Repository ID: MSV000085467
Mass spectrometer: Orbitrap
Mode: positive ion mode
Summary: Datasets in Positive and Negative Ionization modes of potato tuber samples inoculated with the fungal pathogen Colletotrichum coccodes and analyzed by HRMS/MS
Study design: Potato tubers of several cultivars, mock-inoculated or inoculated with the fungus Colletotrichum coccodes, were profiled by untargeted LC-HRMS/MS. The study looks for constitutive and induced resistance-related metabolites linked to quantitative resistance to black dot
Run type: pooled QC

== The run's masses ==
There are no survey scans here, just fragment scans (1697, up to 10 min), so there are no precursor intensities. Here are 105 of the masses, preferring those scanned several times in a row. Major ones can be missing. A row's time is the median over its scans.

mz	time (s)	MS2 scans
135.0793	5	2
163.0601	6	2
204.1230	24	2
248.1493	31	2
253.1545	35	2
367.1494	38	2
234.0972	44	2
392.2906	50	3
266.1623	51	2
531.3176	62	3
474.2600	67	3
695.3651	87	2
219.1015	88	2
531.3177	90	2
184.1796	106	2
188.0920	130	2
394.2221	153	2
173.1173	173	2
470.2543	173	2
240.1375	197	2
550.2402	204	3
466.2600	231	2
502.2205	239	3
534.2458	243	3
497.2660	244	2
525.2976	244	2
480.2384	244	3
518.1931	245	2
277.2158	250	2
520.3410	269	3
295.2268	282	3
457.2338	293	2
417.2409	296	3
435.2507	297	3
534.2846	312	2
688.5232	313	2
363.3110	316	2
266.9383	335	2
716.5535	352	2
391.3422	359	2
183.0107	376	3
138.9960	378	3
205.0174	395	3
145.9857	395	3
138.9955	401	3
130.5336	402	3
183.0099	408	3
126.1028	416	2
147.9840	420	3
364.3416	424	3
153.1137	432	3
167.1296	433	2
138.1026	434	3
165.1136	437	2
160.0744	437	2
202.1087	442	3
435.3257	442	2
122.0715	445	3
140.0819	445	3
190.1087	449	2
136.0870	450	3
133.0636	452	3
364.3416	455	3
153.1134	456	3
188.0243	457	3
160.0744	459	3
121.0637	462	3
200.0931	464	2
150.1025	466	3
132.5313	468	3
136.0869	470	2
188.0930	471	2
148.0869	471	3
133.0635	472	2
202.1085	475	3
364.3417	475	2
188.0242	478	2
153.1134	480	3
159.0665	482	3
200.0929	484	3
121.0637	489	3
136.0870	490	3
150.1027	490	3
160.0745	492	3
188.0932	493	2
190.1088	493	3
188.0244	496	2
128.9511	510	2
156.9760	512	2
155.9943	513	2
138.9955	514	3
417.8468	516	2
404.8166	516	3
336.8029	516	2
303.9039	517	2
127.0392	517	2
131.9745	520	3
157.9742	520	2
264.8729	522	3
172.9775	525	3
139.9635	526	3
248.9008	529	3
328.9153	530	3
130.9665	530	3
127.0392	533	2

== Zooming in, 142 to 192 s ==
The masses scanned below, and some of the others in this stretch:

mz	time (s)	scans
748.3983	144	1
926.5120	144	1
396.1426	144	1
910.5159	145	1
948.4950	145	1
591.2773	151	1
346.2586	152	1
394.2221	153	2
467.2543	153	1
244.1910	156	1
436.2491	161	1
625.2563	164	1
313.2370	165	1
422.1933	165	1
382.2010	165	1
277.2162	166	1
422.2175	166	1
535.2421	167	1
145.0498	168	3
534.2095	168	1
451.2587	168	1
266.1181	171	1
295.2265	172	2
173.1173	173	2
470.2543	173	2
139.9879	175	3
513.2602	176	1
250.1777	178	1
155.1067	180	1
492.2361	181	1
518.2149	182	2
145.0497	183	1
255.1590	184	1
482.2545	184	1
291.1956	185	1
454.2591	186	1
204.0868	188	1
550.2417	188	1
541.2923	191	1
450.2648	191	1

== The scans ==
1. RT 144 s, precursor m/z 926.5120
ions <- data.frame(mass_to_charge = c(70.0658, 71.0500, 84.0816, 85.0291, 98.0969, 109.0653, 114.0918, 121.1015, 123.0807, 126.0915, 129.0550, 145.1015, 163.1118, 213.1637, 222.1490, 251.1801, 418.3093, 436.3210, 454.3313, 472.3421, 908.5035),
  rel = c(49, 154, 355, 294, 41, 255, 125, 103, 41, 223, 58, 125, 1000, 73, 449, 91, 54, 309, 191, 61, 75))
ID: Likely formula C47H75NO17 ([M+H]+, ion C47H76NO17+). (p = 0.82) Class: Steroids and steroid derivatives.

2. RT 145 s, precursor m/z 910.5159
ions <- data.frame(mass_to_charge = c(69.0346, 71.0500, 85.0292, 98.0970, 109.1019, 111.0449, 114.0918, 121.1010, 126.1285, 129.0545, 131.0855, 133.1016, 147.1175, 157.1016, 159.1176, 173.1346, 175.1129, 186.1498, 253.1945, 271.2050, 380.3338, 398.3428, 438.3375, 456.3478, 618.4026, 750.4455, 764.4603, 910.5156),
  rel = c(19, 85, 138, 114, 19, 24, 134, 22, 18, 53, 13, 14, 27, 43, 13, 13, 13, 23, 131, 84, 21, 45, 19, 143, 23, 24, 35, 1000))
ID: Assigned ions: 456.3478 C29H46NO3+, 85.0292 C4H5O2+. Likely formula C47H75NO16 ([M+H]+, ion C47H76NO16+). (p = 0.86). Class: Steroids and steroid derivatives.
Possible structures for C47H75NO16 [M+H]+ (probability):
  CC(=O)OC1CC(C)CN2C3CC4C5CC=C6CC(OC7OC(CO)C(OC8OC(C)C(O)C(O)C8O)C(O)C7OC7OC(C)C(O)C(O)C7O)CCC6(C)C5CCC4(C)C3C(C)C12 0.25
  CC(=O)N1CC(C)CCC12OC1CC3C4CC=C5CC(OC6OC(CO)C(OC7OC(C)C(O)C(O)C7O)C(O)C6OC6OC(C)C(O)C(O)C6O)CCC5(C)C4CCC3(C)C1C2C (in silico) 0.11
  none of these 0.64

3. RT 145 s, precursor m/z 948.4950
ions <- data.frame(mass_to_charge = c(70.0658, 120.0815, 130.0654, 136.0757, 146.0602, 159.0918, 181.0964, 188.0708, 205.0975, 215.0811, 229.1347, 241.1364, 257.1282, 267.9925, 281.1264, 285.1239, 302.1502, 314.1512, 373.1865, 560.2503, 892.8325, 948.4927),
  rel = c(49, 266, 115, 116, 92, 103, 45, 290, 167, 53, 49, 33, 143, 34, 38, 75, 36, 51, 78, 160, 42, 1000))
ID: Comes out with scan 1, and the two masses fit one molecule, C47H75NO17, as [M+H]+ there and [M+Na]+ here. That would make the ion C47H75NNaO17+.

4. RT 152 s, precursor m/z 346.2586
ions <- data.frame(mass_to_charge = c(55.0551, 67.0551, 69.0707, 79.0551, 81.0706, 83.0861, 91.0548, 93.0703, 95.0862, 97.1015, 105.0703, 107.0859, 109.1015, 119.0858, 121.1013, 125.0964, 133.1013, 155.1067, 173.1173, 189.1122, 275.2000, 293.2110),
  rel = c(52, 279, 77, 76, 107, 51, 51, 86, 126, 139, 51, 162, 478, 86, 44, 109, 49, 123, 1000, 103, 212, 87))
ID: Likely formula C18H32O5 ([M+NH4]+, ion C18H36NO5+). (p = 0.86) Class: Fatty Acyls.

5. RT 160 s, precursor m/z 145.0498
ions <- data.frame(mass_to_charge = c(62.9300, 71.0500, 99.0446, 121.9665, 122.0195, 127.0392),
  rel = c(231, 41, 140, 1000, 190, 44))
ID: Composition C6H9O4+; not identified further. Much of the strong signal is not assigned to this ion.

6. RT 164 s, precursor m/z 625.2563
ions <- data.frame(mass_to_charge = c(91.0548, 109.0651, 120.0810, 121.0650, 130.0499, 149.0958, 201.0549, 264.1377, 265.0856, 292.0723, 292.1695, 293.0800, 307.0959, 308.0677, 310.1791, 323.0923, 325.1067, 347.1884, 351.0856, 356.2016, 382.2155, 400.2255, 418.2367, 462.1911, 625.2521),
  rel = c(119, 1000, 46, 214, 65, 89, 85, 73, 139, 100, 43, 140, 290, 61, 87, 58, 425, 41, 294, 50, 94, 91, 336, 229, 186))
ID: Tentatively Grossamide or its isomer, COc1cc(C2Oc3c(OC)cc(C=CC(=O)NCCc4ccc(O)cc4)cc3C2C(=O)NCCc2ccc(O)cc2)ccc1O or a related isomer (C36H36N2O8, [M+H]+). This scan alone may not settle the call. (p = 0.59).
Possible structures for C36H36N2O8 [M+H]+ (probability):
  Grossamide or its isomer, COc1cc(C2Oc3c(OC)cc(C=CC(=O)NCCc4ccc(O)cc4)cc3C2C(=O)NCCc2ccc(O)cc2)ccc1O 0.34
  none of these 0.66

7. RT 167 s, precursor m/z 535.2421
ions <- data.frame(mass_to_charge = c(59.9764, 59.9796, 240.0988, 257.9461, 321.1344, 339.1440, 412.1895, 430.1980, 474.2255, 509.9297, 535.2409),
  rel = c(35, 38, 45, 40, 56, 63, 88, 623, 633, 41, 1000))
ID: Tentative composition C28H36N2NaO7+. This ion alone may not settle the call. (p = 0.71)

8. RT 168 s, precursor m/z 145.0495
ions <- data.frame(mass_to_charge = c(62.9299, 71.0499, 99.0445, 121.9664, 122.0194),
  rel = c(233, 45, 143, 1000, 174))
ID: Composition C6H9O4+; not identified further. Much of the strong signal is not assigned to this ion.

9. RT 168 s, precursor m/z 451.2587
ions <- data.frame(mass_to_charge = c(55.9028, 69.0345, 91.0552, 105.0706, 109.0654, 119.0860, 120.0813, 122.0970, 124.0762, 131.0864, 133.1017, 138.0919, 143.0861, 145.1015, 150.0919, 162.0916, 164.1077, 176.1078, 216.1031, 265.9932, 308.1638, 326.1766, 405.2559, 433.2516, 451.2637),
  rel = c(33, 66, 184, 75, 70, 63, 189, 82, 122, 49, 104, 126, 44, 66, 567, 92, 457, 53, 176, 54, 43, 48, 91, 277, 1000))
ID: Fragments with one fitting formula: 164.1077 C10H14NO+, 150.0919 C9H12NO+, 138.0919 C8H12NO+, 124.0762 C7H10NO+, 120.0813 C8H10N+.

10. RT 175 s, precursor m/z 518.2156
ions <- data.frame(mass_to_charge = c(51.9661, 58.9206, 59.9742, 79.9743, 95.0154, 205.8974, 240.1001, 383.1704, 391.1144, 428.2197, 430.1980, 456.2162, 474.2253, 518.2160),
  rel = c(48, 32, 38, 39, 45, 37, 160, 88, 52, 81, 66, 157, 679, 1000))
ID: Likely formula C28H33NO7 ([M+Na]+, ion C28H33NNaO7+). (p = 0.97) Class: Cytochalasans.

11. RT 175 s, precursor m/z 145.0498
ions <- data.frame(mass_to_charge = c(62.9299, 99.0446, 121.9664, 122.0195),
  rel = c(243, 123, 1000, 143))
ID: Composition C6H9O4+; not identified further. Much of the strong signal is not assigned to this ion.

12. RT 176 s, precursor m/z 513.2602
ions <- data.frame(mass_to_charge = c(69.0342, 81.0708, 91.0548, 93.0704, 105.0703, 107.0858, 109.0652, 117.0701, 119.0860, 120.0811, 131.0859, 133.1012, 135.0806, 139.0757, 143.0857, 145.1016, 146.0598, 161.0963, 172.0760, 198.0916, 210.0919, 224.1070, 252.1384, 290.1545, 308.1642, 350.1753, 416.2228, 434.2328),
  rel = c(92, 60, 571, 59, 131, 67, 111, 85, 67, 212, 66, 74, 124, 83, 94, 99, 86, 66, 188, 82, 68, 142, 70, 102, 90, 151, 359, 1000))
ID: Assigned ions: 434.2328 C27H32NO4+, 416.2228 C27H30NO3+, 91.0548 C7H7+. Likely formula C28H33NO7 ([M+NH4]+, ion C28H37N2O7+). (p = 0.99).
Possible structures for C28H33NO7 [M+NH4]+ (probability):
  CC1=C(C)C2C(Cc3ccccc3)NC(=O)C23OC(=O)OC=CC(C)(O)C(=O)C(C)CC=CC3C1O 0.08
  Cytochalasine, CC1CC=CC2C3OC3(C)C(C)C3C(Cc4ccccc4)NC(=O)C23OC(=O)OC=CC(C)(O)C1=O 0.07
  none of these 0.85

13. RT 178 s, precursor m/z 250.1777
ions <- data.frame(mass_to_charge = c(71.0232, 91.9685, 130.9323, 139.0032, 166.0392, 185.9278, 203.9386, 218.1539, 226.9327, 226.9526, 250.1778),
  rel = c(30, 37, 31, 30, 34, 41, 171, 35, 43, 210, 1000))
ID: Likely inorganic or metal-containing ion. (p = 0.80)

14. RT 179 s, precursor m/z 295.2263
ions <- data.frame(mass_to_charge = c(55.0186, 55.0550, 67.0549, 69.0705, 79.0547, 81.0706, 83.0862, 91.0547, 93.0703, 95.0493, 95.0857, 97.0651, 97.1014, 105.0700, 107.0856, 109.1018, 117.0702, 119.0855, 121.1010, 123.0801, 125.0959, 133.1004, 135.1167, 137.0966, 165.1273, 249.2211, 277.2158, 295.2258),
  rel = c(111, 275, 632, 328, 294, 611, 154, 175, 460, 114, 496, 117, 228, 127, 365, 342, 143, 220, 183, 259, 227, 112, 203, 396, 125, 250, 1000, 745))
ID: Composition C18H31O3+; not identified further. (p = 1.00)

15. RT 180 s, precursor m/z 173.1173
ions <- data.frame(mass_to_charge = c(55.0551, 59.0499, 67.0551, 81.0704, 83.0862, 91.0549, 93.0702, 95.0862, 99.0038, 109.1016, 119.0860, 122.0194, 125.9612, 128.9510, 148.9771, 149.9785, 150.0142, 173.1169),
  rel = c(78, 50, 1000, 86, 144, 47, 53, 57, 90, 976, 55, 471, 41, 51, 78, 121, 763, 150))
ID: Assigned product ions: 109.1016 C8H13+, 95.0862 C7H11+, 83.0862 C6H11+, 81.0704 C6H9+, 67.0551 C5H7+, 55.0551 C4H7+. Likely formula C9H16O3 ([M+H]+, ion C9H17O3+). (p = 0.96).
Possible structures for C9H16O3 [M+H]+ (probability):
  FA 9:1+1O, O=CCCCCCCCC(=O)O 0.11
  none of these 0.89

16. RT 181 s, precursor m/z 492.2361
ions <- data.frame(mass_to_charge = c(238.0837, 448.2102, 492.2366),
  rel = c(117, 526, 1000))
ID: Likely formula C27H35NO6 ([M+Na]+, ion C27H35NNaO6+). This ion alone may not settle the call. (p = 0.79)

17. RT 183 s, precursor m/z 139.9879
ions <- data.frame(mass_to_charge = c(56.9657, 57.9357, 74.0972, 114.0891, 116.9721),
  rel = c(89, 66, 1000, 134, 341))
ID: Likely inorganic or metal-containing ion. This scan alone may not settle the call. (p = 0.78)

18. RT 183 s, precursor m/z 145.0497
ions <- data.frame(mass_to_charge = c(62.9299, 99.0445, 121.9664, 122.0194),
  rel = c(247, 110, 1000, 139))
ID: Composition C6H9O4+; not identified further. Much of the strong signal is not assigned to this ion.

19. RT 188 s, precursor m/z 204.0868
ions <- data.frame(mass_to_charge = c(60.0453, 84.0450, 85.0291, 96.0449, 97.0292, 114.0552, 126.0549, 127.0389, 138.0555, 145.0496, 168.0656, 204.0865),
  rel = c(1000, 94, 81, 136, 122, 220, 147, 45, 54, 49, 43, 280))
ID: Composition C8H14NO5+; not identified further. (p = 1.00) Class: Organooxygen compounds.

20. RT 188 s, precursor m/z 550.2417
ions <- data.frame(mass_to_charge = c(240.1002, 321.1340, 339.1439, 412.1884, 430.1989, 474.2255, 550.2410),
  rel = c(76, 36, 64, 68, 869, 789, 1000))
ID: Assigned ions: 474.2255 C27H33NNaO5+, 430.1989 C25H29NNaO4+. Likely formula C29H37NO8 ([M+Na]+, ion C29H37NNaO8+). (p = 0.96). Class: Isoindoles and derivatives.
Possible structures for C29H37NO8 [M+Na]+ (probability):
  COC(=O)OC12C(=O)NC(Cc3ccccc3)C1C(C)C1(C)OC1C2C=CCC(C)C(=O)C(C)(O)CC=O 0.41
  Cytochalasin Z19, C=C1C(C)C2C(Cc3ccccc3)NC(=O)C2(OC(=O)OC)C(C=CCC(C)C(=O)C(C)(O)CC=O)C1O 0.09
  none of these 0.50

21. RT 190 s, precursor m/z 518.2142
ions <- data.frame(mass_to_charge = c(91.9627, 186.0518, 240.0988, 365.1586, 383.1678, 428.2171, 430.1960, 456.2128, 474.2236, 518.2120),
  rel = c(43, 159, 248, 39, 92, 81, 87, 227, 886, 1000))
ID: Cytochalasine, C28H33NO7, [M+Na]+, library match (level 2). SMILES CC1CC=CC2C3OC3(C)C(C)C3C(Cc4ccccc4)N=C(O)C23OC(=O)OC=CC(C)(O)C1=O. (Alkaloids and derivatives / Cytochalasans)

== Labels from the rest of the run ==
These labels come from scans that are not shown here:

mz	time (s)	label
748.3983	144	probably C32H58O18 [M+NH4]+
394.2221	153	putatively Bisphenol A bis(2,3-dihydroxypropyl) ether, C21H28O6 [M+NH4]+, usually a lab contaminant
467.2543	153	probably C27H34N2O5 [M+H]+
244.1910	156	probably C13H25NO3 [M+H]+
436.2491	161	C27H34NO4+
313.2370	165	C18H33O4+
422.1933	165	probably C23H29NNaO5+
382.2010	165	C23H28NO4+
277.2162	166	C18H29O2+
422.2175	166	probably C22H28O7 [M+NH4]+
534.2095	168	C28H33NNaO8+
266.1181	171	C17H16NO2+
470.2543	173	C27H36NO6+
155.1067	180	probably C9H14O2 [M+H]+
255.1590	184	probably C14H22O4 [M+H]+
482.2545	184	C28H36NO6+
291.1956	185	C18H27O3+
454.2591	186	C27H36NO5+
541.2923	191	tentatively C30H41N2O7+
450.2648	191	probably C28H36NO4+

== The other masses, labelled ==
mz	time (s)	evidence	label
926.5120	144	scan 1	probably C47H75NO17 [M+H]+
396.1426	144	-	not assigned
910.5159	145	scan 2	probably C47H75NO16 [M+H]+
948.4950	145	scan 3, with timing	probably [M+Na]+ of the molecule that gives 926.5120 (C47H75NO17)
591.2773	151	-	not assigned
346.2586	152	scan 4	probably C18H32O5 [M+NH4]+
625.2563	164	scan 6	tentatively Grossamide or its isomer, C36H36N2O8 [M+H]+
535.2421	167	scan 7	tentatively C28H36N2NaO7+
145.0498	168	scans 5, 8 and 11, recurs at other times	probably C6H9O4+ (the spectrum may be mixed) (perhaps background, or a peak's tail)
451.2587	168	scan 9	not assigned
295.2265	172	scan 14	C18H31O3+
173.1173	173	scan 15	probably C9H16O3 [M+H]+
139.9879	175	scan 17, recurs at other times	probably an inorganic or metal-containing ion (perhaps background, or a peak's tail)
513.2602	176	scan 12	probably C28H33NO7 [M+NH4]+
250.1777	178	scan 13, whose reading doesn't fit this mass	not assigned
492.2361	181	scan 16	probably C27H35NO6 [M+Na]+
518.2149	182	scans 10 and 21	putatively Cytochalasine, C28H33NO7 [M+Na]+
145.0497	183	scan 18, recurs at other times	probably C6H9O4+ (the spectrum may be mixed) (perhaps background, or a peak's tail)
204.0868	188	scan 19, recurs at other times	C8H14NO5+ (perhaps background, or a peak's tail)
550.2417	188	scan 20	probably C29H37NO8 [M+Na]+

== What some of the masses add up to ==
- At 144 s, 2 masses probably come from one molecule, C47H75NO17: 926.5120 [M+H]+ and 948.4950 [M+Na]+.